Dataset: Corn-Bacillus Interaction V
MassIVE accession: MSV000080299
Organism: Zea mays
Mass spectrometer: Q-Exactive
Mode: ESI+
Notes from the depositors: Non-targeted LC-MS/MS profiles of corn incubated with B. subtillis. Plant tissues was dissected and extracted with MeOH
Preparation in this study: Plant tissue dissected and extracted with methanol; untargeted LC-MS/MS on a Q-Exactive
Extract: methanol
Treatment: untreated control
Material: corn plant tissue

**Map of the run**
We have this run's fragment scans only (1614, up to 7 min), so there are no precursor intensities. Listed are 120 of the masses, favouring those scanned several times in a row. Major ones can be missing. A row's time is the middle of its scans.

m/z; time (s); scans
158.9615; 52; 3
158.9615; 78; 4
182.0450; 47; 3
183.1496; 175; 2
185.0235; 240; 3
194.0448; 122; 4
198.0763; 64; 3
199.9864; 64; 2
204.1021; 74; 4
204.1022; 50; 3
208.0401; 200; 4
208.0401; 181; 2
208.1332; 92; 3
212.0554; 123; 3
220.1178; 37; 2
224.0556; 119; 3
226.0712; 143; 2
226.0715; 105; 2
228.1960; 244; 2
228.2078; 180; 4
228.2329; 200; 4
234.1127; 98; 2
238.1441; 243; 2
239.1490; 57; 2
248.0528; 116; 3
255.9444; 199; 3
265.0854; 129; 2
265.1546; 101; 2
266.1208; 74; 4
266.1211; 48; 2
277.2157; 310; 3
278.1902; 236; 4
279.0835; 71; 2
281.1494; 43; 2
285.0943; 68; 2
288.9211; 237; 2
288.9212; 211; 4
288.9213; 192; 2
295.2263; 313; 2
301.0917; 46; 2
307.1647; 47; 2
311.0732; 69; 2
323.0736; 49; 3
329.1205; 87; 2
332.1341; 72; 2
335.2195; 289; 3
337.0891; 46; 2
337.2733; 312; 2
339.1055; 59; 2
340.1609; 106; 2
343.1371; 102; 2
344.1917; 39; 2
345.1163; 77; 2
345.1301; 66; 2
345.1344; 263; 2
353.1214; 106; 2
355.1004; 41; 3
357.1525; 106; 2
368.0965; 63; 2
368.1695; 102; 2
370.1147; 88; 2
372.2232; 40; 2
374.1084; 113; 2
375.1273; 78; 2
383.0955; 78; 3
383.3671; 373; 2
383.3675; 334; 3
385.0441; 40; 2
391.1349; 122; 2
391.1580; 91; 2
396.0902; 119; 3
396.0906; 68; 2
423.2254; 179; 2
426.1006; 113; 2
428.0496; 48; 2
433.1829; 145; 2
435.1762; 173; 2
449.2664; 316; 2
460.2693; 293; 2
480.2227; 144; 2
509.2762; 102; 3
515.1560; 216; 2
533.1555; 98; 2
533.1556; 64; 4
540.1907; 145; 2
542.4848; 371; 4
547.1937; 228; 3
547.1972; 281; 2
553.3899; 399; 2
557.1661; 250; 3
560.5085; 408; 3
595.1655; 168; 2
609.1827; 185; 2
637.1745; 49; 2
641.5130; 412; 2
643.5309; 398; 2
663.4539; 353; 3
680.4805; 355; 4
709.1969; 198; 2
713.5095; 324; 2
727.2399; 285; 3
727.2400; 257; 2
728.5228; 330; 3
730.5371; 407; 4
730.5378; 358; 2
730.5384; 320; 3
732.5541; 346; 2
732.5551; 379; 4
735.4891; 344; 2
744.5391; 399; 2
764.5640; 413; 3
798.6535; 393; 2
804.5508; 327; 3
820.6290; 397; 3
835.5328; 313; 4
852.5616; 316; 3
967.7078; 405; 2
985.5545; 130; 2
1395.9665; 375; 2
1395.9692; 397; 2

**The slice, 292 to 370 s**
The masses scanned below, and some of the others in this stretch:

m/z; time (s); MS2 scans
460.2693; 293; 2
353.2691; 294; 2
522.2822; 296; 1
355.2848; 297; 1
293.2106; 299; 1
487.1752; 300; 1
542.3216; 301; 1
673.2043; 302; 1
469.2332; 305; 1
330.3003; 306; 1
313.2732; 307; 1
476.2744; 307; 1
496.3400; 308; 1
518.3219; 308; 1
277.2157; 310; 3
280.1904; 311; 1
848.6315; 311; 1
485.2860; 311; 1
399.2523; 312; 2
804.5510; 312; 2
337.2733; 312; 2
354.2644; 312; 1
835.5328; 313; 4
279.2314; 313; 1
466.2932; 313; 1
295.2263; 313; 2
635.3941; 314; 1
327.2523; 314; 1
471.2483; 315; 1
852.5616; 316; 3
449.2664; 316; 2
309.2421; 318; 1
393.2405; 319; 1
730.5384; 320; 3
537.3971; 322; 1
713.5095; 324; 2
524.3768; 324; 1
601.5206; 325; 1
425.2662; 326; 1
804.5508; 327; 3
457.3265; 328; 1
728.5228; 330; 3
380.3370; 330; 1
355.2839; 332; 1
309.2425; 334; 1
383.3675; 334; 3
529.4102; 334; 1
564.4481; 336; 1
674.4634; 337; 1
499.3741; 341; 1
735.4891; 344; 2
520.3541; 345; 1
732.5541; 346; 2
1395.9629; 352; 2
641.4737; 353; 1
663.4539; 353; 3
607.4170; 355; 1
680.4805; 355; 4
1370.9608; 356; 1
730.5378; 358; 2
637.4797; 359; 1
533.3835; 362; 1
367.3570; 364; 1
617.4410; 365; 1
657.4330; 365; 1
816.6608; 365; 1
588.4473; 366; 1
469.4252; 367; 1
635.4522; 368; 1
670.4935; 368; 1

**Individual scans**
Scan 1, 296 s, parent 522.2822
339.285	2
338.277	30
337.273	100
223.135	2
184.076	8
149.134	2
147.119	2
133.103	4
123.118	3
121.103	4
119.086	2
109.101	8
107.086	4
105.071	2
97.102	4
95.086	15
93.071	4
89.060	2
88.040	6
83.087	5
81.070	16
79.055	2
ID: Composition C24H45NO9P+; not identified further. Estimated probability 0.99.
Peak formulas, by exact mass: 81.070: C6H9+; 83.087: C6H11+; 88.040: C3H6NO2+; 95.086: C7H11+; 109.101: C8H13+; 184.076: C12H10NO+; 337.273: C21H37O3+ loss of C3H8NO6P

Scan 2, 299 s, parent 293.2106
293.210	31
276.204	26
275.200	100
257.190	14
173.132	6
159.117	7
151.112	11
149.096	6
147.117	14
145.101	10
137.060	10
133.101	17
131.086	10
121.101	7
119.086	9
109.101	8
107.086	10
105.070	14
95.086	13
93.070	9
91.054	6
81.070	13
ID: Composition C18H29O3+; not identified further. Estimated probability 1.00.
Peak formulas, by exact mass: 81.070: C6H9+; 91.054: C7H7+; 93.070: C7H9+; 95.086: C7H11+ loss of C11H18O3; 105.070: C8H9+ loss of C10H20O3; 107.086: C8H11+ loss of C10H18O3; 109.101: C8H13+ loss of C10H16O3; 119.086: C9H11+ loss of C9H18O3; 121.101: C9H13+ loss of C9H16O3; 131.086: C10H11+ loss of C8H18O3; 133.101: C10H13+ loss of C8H16O3; 137.060: C8H9O2+ loss of C10H20O; 145.101: C11H13+ loss of C7H16O3; 147.117: C11H15+ loss of C7H14O3; 149.096: C10H13O+ loss of C8H16O2; 151.112: C10H15O+ loss of C8H14O2; 159.117: C12H15+ loss of C6H14O3; 173.132: C13H17+ loss of C5H12O3; 257.190: C18H25O+ loss of 2 H2O; 275.200: C18H27O2+ loss of H2O; 293.210: C18H29O3+ precursor

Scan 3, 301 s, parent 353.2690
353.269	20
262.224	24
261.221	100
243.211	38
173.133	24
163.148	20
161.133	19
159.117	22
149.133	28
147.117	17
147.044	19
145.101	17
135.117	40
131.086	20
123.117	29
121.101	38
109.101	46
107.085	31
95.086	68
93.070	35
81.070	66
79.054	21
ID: Composition C21H37O4+; not identified further. Estimated probability 1.00.
Peak formulas, by exact mass: 79.054: C6H7+; 81.070: C6H9+; 93.070: C7H9+; 95.086: C7H11+; 107.085: C8H11+; 109.101: C8H13+; 121.101: C9H13+; 123.117: C9H15+; 131.086: C10H11+; 135.117: C10H15+; 145.101: C11H13+; 147.044: C9H7O2+; 147.117: C11H15+; 149.133: C11H17+; 159.117: C12H15+; 161.133: C12H17+ loss of C9H20O4; 163.148: C12H19+ loss of C9H18O4; 173.133: C13H17+; 243.211: C18H27+; 261.221: C18H29O+ loss of C3H8O3; 353.269: C21H37O4+ precursor

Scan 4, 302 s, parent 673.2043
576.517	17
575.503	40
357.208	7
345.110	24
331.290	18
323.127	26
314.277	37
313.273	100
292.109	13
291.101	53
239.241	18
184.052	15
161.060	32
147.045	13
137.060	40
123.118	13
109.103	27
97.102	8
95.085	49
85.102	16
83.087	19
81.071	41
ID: Ion C38H34NaO10+, likely [M+Na]+ of C38H34O10; structure open. This scan alone may not settle the call. Estimated probability 0.91.
Peak formulas, by exact mass: 81.071: C6H9+; 83.087: C6H11+; 85.102: C6H13+; 95.085: C7H11+; 97.102: C7H13+; 137.060: C8H9O2+; 161.060: C10H9O2+; 184.052: C12H8O2+•
Possible structures for C38H34O10 [M+Na]+ (probability): 0.10 COc1cc(C2Oc3c(OC)cc(C=CCOC(=O)C=Cc4ccc(O)cc4)cc3C2COC(=O)C=Cc2ccc(O)cc2)ccc1O (in silico); 0.03 COc1cc(C2Oc3c(ccc(C=CCOC(=O)C=Cc4ccc(O)cc4)c3OC)C2COC(=O)C=Cc2ccc(O)cc2)ccc1O (in silico); 0.87 not listed

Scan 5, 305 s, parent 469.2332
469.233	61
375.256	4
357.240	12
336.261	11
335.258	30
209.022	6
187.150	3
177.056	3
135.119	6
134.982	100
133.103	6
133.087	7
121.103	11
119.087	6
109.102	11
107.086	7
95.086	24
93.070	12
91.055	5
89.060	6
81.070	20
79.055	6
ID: Ion C22H39NaO7P+, likely [M+Na]+ of C22H39O7P; structure open. Estimated probability 0.96.
Peak formulas, by exact mass: 79.055: C6H7+; 81.070: C6H9+; 89.060: C4H9O2+; 91.055: C7H7+; 93.070: C7H9+; 95.086: C7H11+; 107.086: C8H11+; 119.087: C9H11+; 134.982: CH5NaO4P+; 335.258: C21H35O3+ loss of CH4NaO4P; 469.233: C22H39NaO7P+ precursor

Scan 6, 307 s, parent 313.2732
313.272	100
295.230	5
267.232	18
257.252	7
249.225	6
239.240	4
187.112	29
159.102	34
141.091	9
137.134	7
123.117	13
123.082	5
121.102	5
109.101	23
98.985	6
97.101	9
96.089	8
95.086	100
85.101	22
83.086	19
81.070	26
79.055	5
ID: Composition C19H37O3+; not identified further. May be an in-source fragment. Estimated probability 1.00.
Peak formulas, by exact mass: 79.055: C6H7+; 81.070: C6H9+; 83.086: C6H11+; 85.101: C6H13+; 95.086: C7H11+; 97.101: C7H13+; 109.101: C8H13+; 123.117: C9H15+ loss of C10H22O3; 141.091: C8H13O2+ loss of C11H24O; 159.102: C8H15O3+ loss of C11H22; 267.232: C17H31O2+ loss of C2H6O; 313.272: C19H37O3+ precursor

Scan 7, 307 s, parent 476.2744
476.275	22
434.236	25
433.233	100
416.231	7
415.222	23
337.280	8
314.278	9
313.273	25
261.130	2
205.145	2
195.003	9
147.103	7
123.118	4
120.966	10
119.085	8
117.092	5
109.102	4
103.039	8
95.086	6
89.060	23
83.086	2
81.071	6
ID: [M+Na]+ of C21H44NO7P. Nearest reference: LPE 16:0; the fit is partial.
Peak formulas, by exact mass: 81.071: C6H9+; 83.086: C6H11+; 95.086: C7H11+; 109.102: C8H13+; 195.003: C3H9NaO6P+; 313.273: C19H37O3+ loss of C2H7NNaO4P; 415.222: C19H37NaO6P+ loss of C2H7NO; 433.233: C19H39NaO7P+ loss of C2H5N; 476.275: C21H44NNaO7P+ precursor

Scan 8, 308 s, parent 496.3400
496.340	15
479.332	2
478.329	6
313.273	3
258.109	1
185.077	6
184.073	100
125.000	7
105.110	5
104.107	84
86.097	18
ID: Lipid: LPC 16:0 (C24H50NO7P, [M+H]+).
Peak formulas, by exact mass: 86.097: C5H12N+; 104.107: C5H14NO+; 125.000: C2H6O4P+; 184.073: C5H15NO4P+; 478.329: C24H49NO6P+ loss of H2O; 496.340: C24H51NO7P+ precursor

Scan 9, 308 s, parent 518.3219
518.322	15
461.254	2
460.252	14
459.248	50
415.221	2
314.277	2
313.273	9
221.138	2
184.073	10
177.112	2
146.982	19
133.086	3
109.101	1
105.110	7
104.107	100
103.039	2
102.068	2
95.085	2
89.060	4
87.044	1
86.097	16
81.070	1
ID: Comes out with scan 8, and the two masses fit one molecule, C24H50NO7P, as [M+H]+ there and [M+Na]+ here. LPC 16:0, C24H50NO7P, [M+Na]+ (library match).
Peak formulas, by exact mass: 86.097: C5H12N+; 95.085: C7H11+; 104.107: C5H14NO+; 146.982: C2H5NaO4P+; 313.273: C19H37O3+; 415.221: C19H37NaO6P+ loss of C5H13NO; 459.248: C21H41NaO7P+ loss of C3H9N; 518.322: C24H50NNaO7P+ precursor

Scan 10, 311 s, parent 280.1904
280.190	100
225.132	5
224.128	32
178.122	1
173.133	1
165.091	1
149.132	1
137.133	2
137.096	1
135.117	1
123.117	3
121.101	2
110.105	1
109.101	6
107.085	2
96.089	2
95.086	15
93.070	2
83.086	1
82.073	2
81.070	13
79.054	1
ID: Composition C16H26NO3+; not identified further. Estimated probability 0.99.
Peak formulas, by exact mass: 81.070: C6H9+ loss of C10H17NO3; 93.070: C7H9+ loss of C9H17NO3; 95.086: C7H11+ loss of C9H15NO3; 107.085: C8H11+ loss of C8H15NO3; 109.101: C8H13+ loss of C8H13NO3; 121.101: C9H13+ loss of C7H13NO3; 123.117: C9H15+ loss of C7H11NO3; 137.096: C9H13O+ loss of C7H13NO2; 137.133: C10H17+ loss of C6H9NO3; 173.133: C13H17+ loss of C3H9NO3; 224.128: C12H18NO3+ loss of C4H8; 280.190: C16H26NO3+ precursor

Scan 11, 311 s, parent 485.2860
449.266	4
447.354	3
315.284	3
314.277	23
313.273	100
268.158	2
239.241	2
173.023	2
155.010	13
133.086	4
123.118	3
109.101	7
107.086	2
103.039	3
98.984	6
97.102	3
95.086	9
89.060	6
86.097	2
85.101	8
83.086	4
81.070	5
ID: Tentative: LPG 16:0 (C22H45O9P, [M+H]+).
Peak formulas, by exact mass: 109.101: C8H13+; 155.010: C3H8O5P+; 313.273: C19H37O3+ loss of C3H9O6P; 449.266: C22H42O7P+ loss of 2 H2O

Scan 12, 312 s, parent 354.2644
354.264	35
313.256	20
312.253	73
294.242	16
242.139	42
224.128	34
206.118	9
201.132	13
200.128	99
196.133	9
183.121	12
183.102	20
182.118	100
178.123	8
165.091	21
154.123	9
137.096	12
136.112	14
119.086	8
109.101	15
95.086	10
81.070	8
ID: Composition C20H36NO4+; not identified further. Estimated probability 1.00.
Peak formulas, by exact mass: 81.070: C6H9+; 95.086: C7H11+; 109.101: C8H13+; 119.086: C9H11+; 136.112: C9H14N+; 137.096: C9H13O+; 154.123: C9H16NO+; 165.091: C10H13O2+ loss of C10H23NO2; 178.123: C11H16NO+ loss of C9H20O3; 182.118: C10H16NO2+ loss of C10H20O2; 183.102: C10H15O3+ loss of C10H21NO; 196.133: C11H18NO2+ loss of C9H18O2; 200.128: C10H18NO3+ loss of C10H18O; 224.128: C12H18NO3+ loss of C8H18O; 242.139: C12H20NO4+ loss of C8H16; 294.242: C18H32NO2+ loss of C2H4O2; 312.253: C18H34NO3+ loss of C2H2O; 354.264: C20H36NO4+ precursor

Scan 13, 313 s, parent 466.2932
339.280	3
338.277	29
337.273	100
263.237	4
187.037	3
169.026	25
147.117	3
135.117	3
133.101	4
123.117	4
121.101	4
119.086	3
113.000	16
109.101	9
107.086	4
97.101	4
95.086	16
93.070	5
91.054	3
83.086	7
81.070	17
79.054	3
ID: [M+NH4]+ of C22H41O7P; a weak lead is CCCCCC=CCC=CCCCCCCCC(=O)OCC(O)COP(=O)(O)OC or something close to it. Estimated probability 0.52.
Peak formulas, by exact mass: 81.070: C6H9+; 83.086: C6H11+; 93.070: C7H9+; 95.086: C7H11+; 97.101: C7H13+; 107.086: C8H11+; 109.101: C8H13+; 113.000: CH6O4P+; 121.101: C9H13+; 123.117: C9H15+; 169.026: C4H10O5P+; 263.237: C18H31O+; 337.273: C21H37O3+

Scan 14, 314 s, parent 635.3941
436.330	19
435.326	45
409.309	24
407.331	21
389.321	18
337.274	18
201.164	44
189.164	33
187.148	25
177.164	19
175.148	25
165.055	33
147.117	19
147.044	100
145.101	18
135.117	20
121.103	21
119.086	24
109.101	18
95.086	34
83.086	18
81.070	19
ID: Ion C39H55O7+, likely [M+H]+ of C39H54O7; structure open. Estimated probability 0.98.
Peak formulas, by exact mass: 81.070: C6H9+; 83.086: C6H11+; 95.086: C7H11+; 109.101: C8H13+; 119.086: C9H11+; 135.117: C10H15+; 145.101: C11H13+; 147.044: C9H7O2+; 147.117: C11H15+; 165.055: C9H9O3+; 175.148: C13H19+; 177.164: C13H21+; 187.148: C14H19+; 189.164: C14H21+; 201.164: C15H21+; 337.274: C21H37O3+; 389.321: C29H41+; 407.331: C29H43O+; 409.309: C28H41O2+; 435.326: C30H43O2+

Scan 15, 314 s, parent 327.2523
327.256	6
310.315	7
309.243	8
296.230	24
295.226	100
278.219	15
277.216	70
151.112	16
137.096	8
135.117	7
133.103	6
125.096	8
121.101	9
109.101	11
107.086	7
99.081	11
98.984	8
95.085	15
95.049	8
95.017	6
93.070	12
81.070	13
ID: Ion C19H35O4+, likely [M+H]+ of C19H34O4; structure open. Estimated probability 0.96.
Peak formulas, by exact mass: 81.070: C6H9+; 93.070: C7H9+; 95.049: C6H7O+; 95.085: C7H11+; 99.081: C6H11O+; 107.086: C8H11+; 109.101: C8H13+; 121.101: C9H13+; 125.096: C8H13O+; 135.117: C10H15+ loss of C9H20O4; 137.096: C9H13O+ loss of C10H22O3; 151.112: C10H15O+ loss of C9H20O3; 277.216: C18H29O2+; 295.226: C18H31O3+ loss of CH4O; 309.243: C19H33O3+ loss of H2O; 327.256: C19H35O4+ precursor
Possible structures for C19H34O4 [M+H]+ (probability): 0.22 methyl 9,12-dioxooctadecanoate, CCCCCCC(=O)CCC(=O)CCCCCCCC(=O)OC; 0.03 methyl 8,11-dioxooctadecanoate, CCCCCCCC(=O)CCC(=O)CCCCCCC(=O)OC; 0.75 not listed

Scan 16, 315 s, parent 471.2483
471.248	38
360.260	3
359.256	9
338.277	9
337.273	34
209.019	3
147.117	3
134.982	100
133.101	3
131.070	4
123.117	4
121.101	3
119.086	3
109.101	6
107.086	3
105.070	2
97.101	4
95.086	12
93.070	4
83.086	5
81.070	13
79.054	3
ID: Appears at about the same time as scan 13, and the two masses fit one molecule, C22H41O7P, as [M+NH4]+ there and [M+Na]+ here. So this ion is probably C22H41NaO7P+.
Peak formulas, by exact mass: 81.070: C6H9+; 83.086: C6H11+; 93.070: C7H9+; 95.086: C7H11+; 109.101: C8H13+; 131.070: C6H11O3+; 134.982: CH5NaO4P+; 359.256: C21H36NaO3+ loss of CH5O4P; 471.248: C22H41NaO7P+ precursor
Possible structures for C22H41O7P [M+Na]+ (probability): 0.43 CCCCCC=CCC=CCCCCCCCC(=O)OCC(O)COP(=O)(O)OC; 0.06 CCCCCC=CCC=CCCCCCCCC(=O)OC(CO)COP(=O)(O)OC (in silico); 0.51 not listed

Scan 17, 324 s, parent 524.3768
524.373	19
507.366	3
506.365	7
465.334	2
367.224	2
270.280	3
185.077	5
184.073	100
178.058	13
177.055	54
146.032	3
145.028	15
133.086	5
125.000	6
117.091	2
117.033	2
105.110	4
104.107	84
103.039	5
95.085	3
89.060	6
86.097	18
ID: By mass alone: 104.107 C5H14NO+, 103.039 C4H7O3+, 89.060 C4H9O2+, 86.097 C5H12N+. Possible markers: 104.107 (choline).

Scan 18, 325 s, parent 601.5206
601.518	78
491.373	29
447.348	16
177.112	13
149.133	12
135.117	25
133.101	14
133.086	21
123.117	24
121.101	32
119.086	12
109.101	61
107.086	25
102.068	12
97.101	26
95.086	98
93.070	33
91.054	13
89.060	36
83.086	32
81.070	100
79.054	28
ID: Ion formula probably C39H69O4+.
Peak formulas, by exact mass: 79.054: C6H7+; 81.070: C6H9+; 83.086: C6H11+; 91.054: C7H7+; 93.070: C7H9+; 95.086: C7H11+; 97.101: C7H13+; 107.086: C8H11+; 109.101: C8H13+; 119.086: C9H11+; 121.101: C9H13+; 123.117: C9H15+; 133.101: C10H13+; 135.117: C10H15+; 149.133: C11H17+; 447.348: C28H47O4+ loss of C11H22; 601.518: C39H69O4+ precursor

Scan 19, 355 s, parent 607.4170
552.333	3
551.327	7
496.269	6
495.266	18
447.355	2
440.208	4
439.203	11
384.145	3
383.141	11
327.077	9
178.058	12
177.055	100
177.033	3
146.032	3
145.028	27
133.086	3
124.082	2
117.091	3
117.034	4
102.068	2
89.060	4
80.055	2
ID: Ion C35H59O8+, likely [M+H]+ of C35H58O8; structure open. Estimated probability 0.88. Class: Cinnamic acids and derivatives. This scan alone may not settle the call.
Peak formulas, by exact mass: 117.034: C8H5O+; 145.028: C9H5O2+; 177.055: C10H9O3+
Possible structures for C35H58O8 [M+H]+ (probability): 0.16 COc1cc(C=CC(=O)OCCCCCCCCCCCCCCCCCCCCCC(=O)OCC(O)CO)ccc1O (in silico); 0.84 not listed

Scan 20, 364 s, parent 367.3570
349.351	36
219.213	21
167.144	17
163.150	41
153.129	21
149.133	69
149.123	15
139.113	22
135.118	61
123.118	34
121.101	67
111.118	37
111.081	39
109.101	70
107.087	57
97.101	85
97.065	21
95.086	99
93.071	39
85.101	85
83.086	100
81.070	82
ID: Tentatively the lipid FA 24:1 (C24H46O2, [M+H]+). Estimated probability 0.53.
Peak formulas, by exact mass: 81.070: C6H9+; 83.086: C6H11+; 85.101: C6H13+; 93.071: C7H9+; 95.086: C7H11+; 97.065: C6H9O+; 97.101: C7H13+; 107.087: C8H11+; 109.101: C8H13+; 111.081: C7H11O+; 111.118: C8H15+; 121.101: C9H13+; 123.118: C9H15+; 149.133: C11H17+

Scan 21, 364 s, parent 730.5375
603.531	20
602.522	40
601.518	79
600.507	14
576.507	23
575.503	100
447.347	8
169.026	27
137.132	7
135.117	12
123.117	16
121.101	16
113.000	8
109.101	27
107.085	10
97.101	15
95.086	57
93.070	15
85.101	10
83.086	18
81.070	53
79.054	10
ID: Ion formula probably C40H77NO8P+. This scan alone may not settle the call. Estimated probability 0.79.
Peak formulas, by exact mass: 79.054: C6H7+; 81.070: C6H9+; 83.086: C6H11+; 85.101: C6H13+; 93.070: C7H9+; 95.086: C7H11+; 97.101: C7H13+; 107.085: C8H11+; 109.101: C8H13+; 113.000: CH6O4P+; 121.101: C9H13+; 123.117: C9H15+; 135.117: C10H15+; 137.132: C10H17+; 169.026: C4H10O5P+; 447.347: C28H47O4+; 575.503: C37H67O4+ loss of C3H10NO4P; 601.518: C39H69O4+; 603.531: C39H71O4+ loss of CH6NO4P

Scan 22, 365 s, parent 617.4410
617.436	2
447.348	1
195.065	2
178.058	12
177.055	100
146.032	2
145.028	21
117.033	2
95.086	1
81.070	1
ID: [M+H]+ of C37H60O7; a weak lead is COc1cc(C=CC(=O)OCC2COC(=O)CCCCCCCCCCCCCCCCCCCCCCCO2)ccc1O or something close to it. Estimated probability 0.51.
Peak formulas, by exact mass: 145.028: C9H5O2+; 177.055: C10H9O3+; 617.436: C37H61O7+ precursor
Possible structures (probability): 0.32 COc1cc(C=CC(=O)OCC2COC(=O)CCCCCCCCCCCCCCCCCCCCCCCO2)ccc1O as [M+H]+; 0.09 COc1cc(C=CC(=O)OCCCCCCCCCCCCCCCCCCCCCCCC(=O)OCC(O)CO)ccc1O as [M+H-H2O]+; 0.59 not listed

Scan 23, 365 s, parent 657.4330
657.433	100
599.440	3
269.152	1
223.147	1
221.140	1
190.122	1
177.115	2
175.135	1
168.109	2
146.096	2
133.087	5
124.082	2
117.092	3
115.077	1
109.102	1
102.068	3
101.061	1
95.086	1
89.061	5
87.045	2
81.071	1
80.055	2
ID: Composition C37H62NaO8+; not identified further. Another ion of the same compound would help confirm this.

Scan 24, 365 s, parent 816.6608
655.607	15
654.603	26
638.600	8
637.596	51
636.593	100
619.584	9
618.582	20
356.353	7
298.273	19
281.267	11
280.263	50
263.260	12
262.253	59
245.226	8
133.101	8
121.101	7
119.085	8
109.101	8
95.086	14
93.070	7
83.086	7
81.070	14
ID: Ion C46H90NO10+, likely [M+H]+ of C46H89NO10; structure open. Estimated probability 0.85.
Peak formulas, by exact mass: 81.070: C6H9+; 83.086: C6H11+; 93.070: C7H9+; 95.086: C7H11+; 109.101: C8H13+; 119.085: C9H11+; 121.101: C9H13+; 133.101: C10H13+; 245.226: C18H29+; 262.253: C18H32N+; 280.263: C18H34NO+; 298.273: C18H36NO2+; 356.353: C22H46NO2+; 618.582: C40H76NO3+ loss of C6H14O7; 636.593: C40H78NO4+ loss of C6H12O6; 637.596: C44H77O2+; 654.603: C40H80NO5+ loss of C6H10O5; 655.607: C44H79O3+

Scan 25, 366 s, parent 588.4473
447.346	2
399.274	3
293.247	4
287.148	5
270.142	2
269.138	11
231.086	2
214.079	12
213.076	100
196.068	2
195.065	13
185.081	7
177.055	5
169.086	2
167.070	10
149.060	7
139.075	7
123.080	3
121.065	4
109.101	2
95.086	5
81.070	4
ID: Ion C32H62NO8+, likely [M+NH4]+ of C32H58O8; structure open. Estimated probability 0.87.
Peak formulas, by exact mass: 81.070: C6H9+; 95.086: C7H11+; 121.065: C8H9O+; 139.075: C8H11O2+; 149.060: C9H9O2+; 167.070: C9H11O3+; 177.055: C10H9O3+; 185.081: C9H13O4+; 195.065: C10H11O4+; 213.076: C10H13O5+; 269.138: C14H21O5+; 287.148: C14H23O6+
Possible structures for C32H58O8 [M+NH4]+ (probability): 0.27 tris(2-ethylhexyl) 2-acetyloxypropane-1,2,3-tricarboxylate, CCCCC(CC)COC(=O)CC(CC(=O)OCC(CC)CCCC)(OC(C)=O)C(=O)OCC(CC)CCCC; 0.73 not listed

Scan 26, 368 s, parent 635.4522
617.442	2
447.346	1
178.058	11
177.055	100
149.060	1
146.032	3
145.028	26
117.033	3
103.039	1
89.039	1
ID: [M+H]+ of C37H62O8; a weak lead is COc1cc(C=CC(=O)OCCCCCCCCCCCCCCCCCCCCCCCC(=O)OCC(O)CO)ccc1O or something close to it. Estimated probability 0.52.
Peak formulas, by exact mass: 145.028: C9H5O2+; 177.055: C10H9O3+
Possible structures for C37H62O8 [M+H]+ (probability): 0.24 COc1cc(C=CC(=O)OCCCCCCCCCCCCCCCCCCCCCCCC(=O)OCC(O)CO)ccc1O; 0.03 COc1cc(C=CC(=O)OCC(O)COC(=O)CCCCCCCCCCCCCCCCCCCCCCCO)ccc1O (in silico); 0.73 not listed

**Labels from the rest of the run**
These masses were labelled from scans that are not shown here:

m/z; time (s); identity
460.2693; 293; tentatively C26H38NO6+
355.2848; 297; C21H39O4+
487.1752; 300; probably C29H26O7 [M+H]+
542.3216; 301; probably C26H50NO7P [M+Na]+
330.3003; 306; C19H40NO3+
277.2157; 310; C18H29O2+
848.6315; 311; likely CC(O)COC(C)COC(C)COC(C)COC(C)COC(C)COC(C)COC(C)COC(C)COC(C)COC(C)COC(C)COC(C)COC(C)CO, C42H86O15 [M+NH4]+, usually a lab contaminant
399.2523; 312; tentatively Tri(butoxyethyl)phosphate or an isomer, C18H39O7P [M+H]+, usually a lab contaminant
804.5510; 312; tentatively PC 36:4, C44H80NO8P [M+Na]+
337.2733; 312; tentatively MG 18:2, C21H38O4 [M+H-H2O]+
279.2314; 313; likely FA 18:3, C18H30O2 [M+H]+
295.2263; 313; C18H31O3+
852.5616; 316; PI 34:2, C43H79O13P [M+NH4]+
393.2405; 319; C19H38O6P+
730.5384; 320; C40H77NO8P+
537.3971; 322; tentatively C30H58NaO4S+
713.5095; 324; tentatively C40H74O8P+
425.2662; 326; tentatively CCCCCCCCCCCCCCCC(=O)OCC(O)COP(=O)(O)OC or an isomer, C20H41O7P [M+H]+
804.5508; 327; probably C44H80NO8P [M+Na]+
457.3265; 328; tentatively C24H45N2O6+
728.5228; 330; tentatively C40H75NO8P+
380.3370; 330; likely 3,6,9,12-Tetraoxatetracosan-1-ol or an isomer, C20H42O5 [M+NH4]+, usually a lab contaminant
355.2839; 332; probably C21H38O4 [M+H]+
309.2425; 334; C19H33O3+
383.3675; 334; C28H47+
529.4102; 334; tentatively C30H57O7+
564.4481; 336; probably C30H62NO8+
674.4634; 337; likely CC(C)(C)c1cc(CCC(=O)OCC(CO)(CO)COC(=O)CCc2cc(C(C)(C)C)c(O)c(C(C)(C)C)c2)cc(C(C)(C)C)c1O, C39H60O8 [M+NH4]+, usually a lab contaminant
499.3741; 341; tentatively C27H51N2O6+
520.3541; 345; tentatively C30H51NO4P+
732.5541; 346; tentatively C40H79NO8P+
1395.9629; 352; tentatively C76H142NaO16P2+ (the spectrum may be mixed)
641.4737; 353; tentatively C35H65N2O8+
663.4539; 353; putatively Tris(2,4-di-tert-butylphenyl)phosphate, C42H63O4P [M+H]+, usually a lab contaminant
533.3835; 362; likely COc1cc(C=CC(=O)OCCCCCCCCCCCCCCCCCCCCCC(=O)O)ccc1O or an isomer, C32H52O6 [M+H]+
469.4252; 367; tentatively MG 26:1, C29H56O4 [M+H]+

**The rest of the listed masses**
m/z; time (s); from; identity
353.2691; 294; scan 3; C21H37O4+
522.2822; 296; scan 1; C24H45NO9P+
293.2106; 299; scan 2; C18H29O3+
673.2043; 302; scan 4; probably C38H34O10 [M+Na]+
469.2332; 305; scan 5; probably C22H39O7P [M+Na]+
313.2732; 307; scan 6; C19H37O3+
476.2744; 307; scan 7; tentatively LPE 16:0 or an isomer, C21H44NO7P [M+Na]+
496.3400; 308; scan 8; LPC 16:0, C24H50NO7P [M+H]+
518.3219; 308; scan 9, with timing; probably [M+Na]+ of the molecule that gives 496.3400 (LPC 16:0)
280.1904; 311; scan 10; C16H26NO3+
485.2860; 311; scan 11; tentatively LPG 16:0 or an isomer, C22H45O9P [M+H]+
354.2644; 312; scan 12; C20H36NO4+
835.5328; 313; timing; probably [M+H]+ of the molecule that gives 852.5616 (PI 34:2)
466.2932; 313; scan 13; tentatively CCCCCC=CCC=CCCCCCCCC(=O)OCC(O)COP(=O)(O)OC or an isomer, C22H41O7P [M+NH4]+
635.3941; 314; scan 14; probably C39H54O7 [M+H]+
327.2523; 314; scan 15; probably C19H34O4 [M+H]+
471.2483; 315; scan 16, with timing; probably [M+Na]+ of the molecule that gives 466.2932 (tentatively CCCCCC=CCC=CCCCCCCCC(=O)OCC(O)COP(=O)(O)OC or an isomer)
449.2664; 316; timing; probably [M+H]+ of the molecule that gives 466.2932 (tentatively CCCCCC=CCC=CCCCCCCCC(=O)OCC(O)COP(=O)(O)OC or an isomer)
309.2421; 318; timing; probably [M+H-H2O]+ of the molecule that gives 327.2523 (C19H34O4)
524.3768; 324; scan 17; not assigned
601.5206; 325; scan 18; tentatively C39H69O4+
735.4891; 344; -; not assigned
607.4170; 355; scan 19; probably C35H58O8 [M+H]+
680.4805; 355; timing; probably [M+NH4]+ of the molecule that gives 663.4539 (putatively Tris(2,4-di-tert-butylphenyl)phosphate), usually a lab contaminant
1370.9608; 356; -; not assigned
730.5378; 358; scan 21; tentatively C40H77NO8P+
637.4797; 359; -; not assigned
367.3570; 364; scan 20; tentatively FA 24:1, C24H46O2 [M+H]+
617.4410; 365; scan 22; tentatively COc1cc(C=CC(=O)OCC2COC(=O)CCCCCCCCCCCCCCCCCCCCCCCO2)ccc1O or an isomer, C37H60O7 [M+H]+
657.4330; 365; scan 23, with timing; probably [M+Na]+ of the molecule that gives 635.4522 (C37H62O8)
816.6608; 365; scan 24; probably C46H89NO10 [M+H]+
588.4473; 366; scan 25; probably C32H58O8 [M+NH4]+
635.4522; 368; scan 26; tentatively COc1cc(C=CC(=O)OCCCCCCCCCCCCCCCCCCCCCCCC(=O)OCC(O)CO)ccc1O or an isomer, C37H62O8 [M+H]+
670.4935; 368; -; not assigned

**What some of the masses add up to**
- At 308 s, 2 masses probably come from one molecule, LPC 16:0 (C24H50NO7P): 496.3400 [M+H]+ and 518.3219 [M+Na]+.
- At 313 s, 3 masses probably come from one molecule, tentatively CCCCCC=CCC=CCCCCCCCC(=O)OCC(O)COP(=O)(O)OC or an isomer (C22H41O7P): 466.2932 [M+NH4]+, 449.2664 [M+H]+ and 471.2483 [M+Na]+.
- At 314 s, 2 masses probably come from one molecule, C19H34O4: 327.2523 [M+H]+ and 309.2421 [M+H-H2O]+.
- At 316 s, 2 masses probably come from one molecule, PI 34:2 (C43H79O13P): 852.5616 [M+NH4]+ and 835.5328 [M+H]+.
- At 353 s, 2 masses probably come from one molecule, putatively Tris(2,4-di-tert-butylphenyl)phosphate (C42H63O4P), usually a lab contaminant: 663.4539 [M+H]+ and 680.4805 [M+NH4]+.
- At 368 s, 2 masses probably come from one molecule, tentatively COc1cc(C=CC(=O)OCCCCCCCCCCCCCCCCCCCCCCCC(=O)OCC(O)CO)ccc1O or an isomer (C37H62O8): 635.4522 [M+H]+ and 657.4330 [M+Na]+.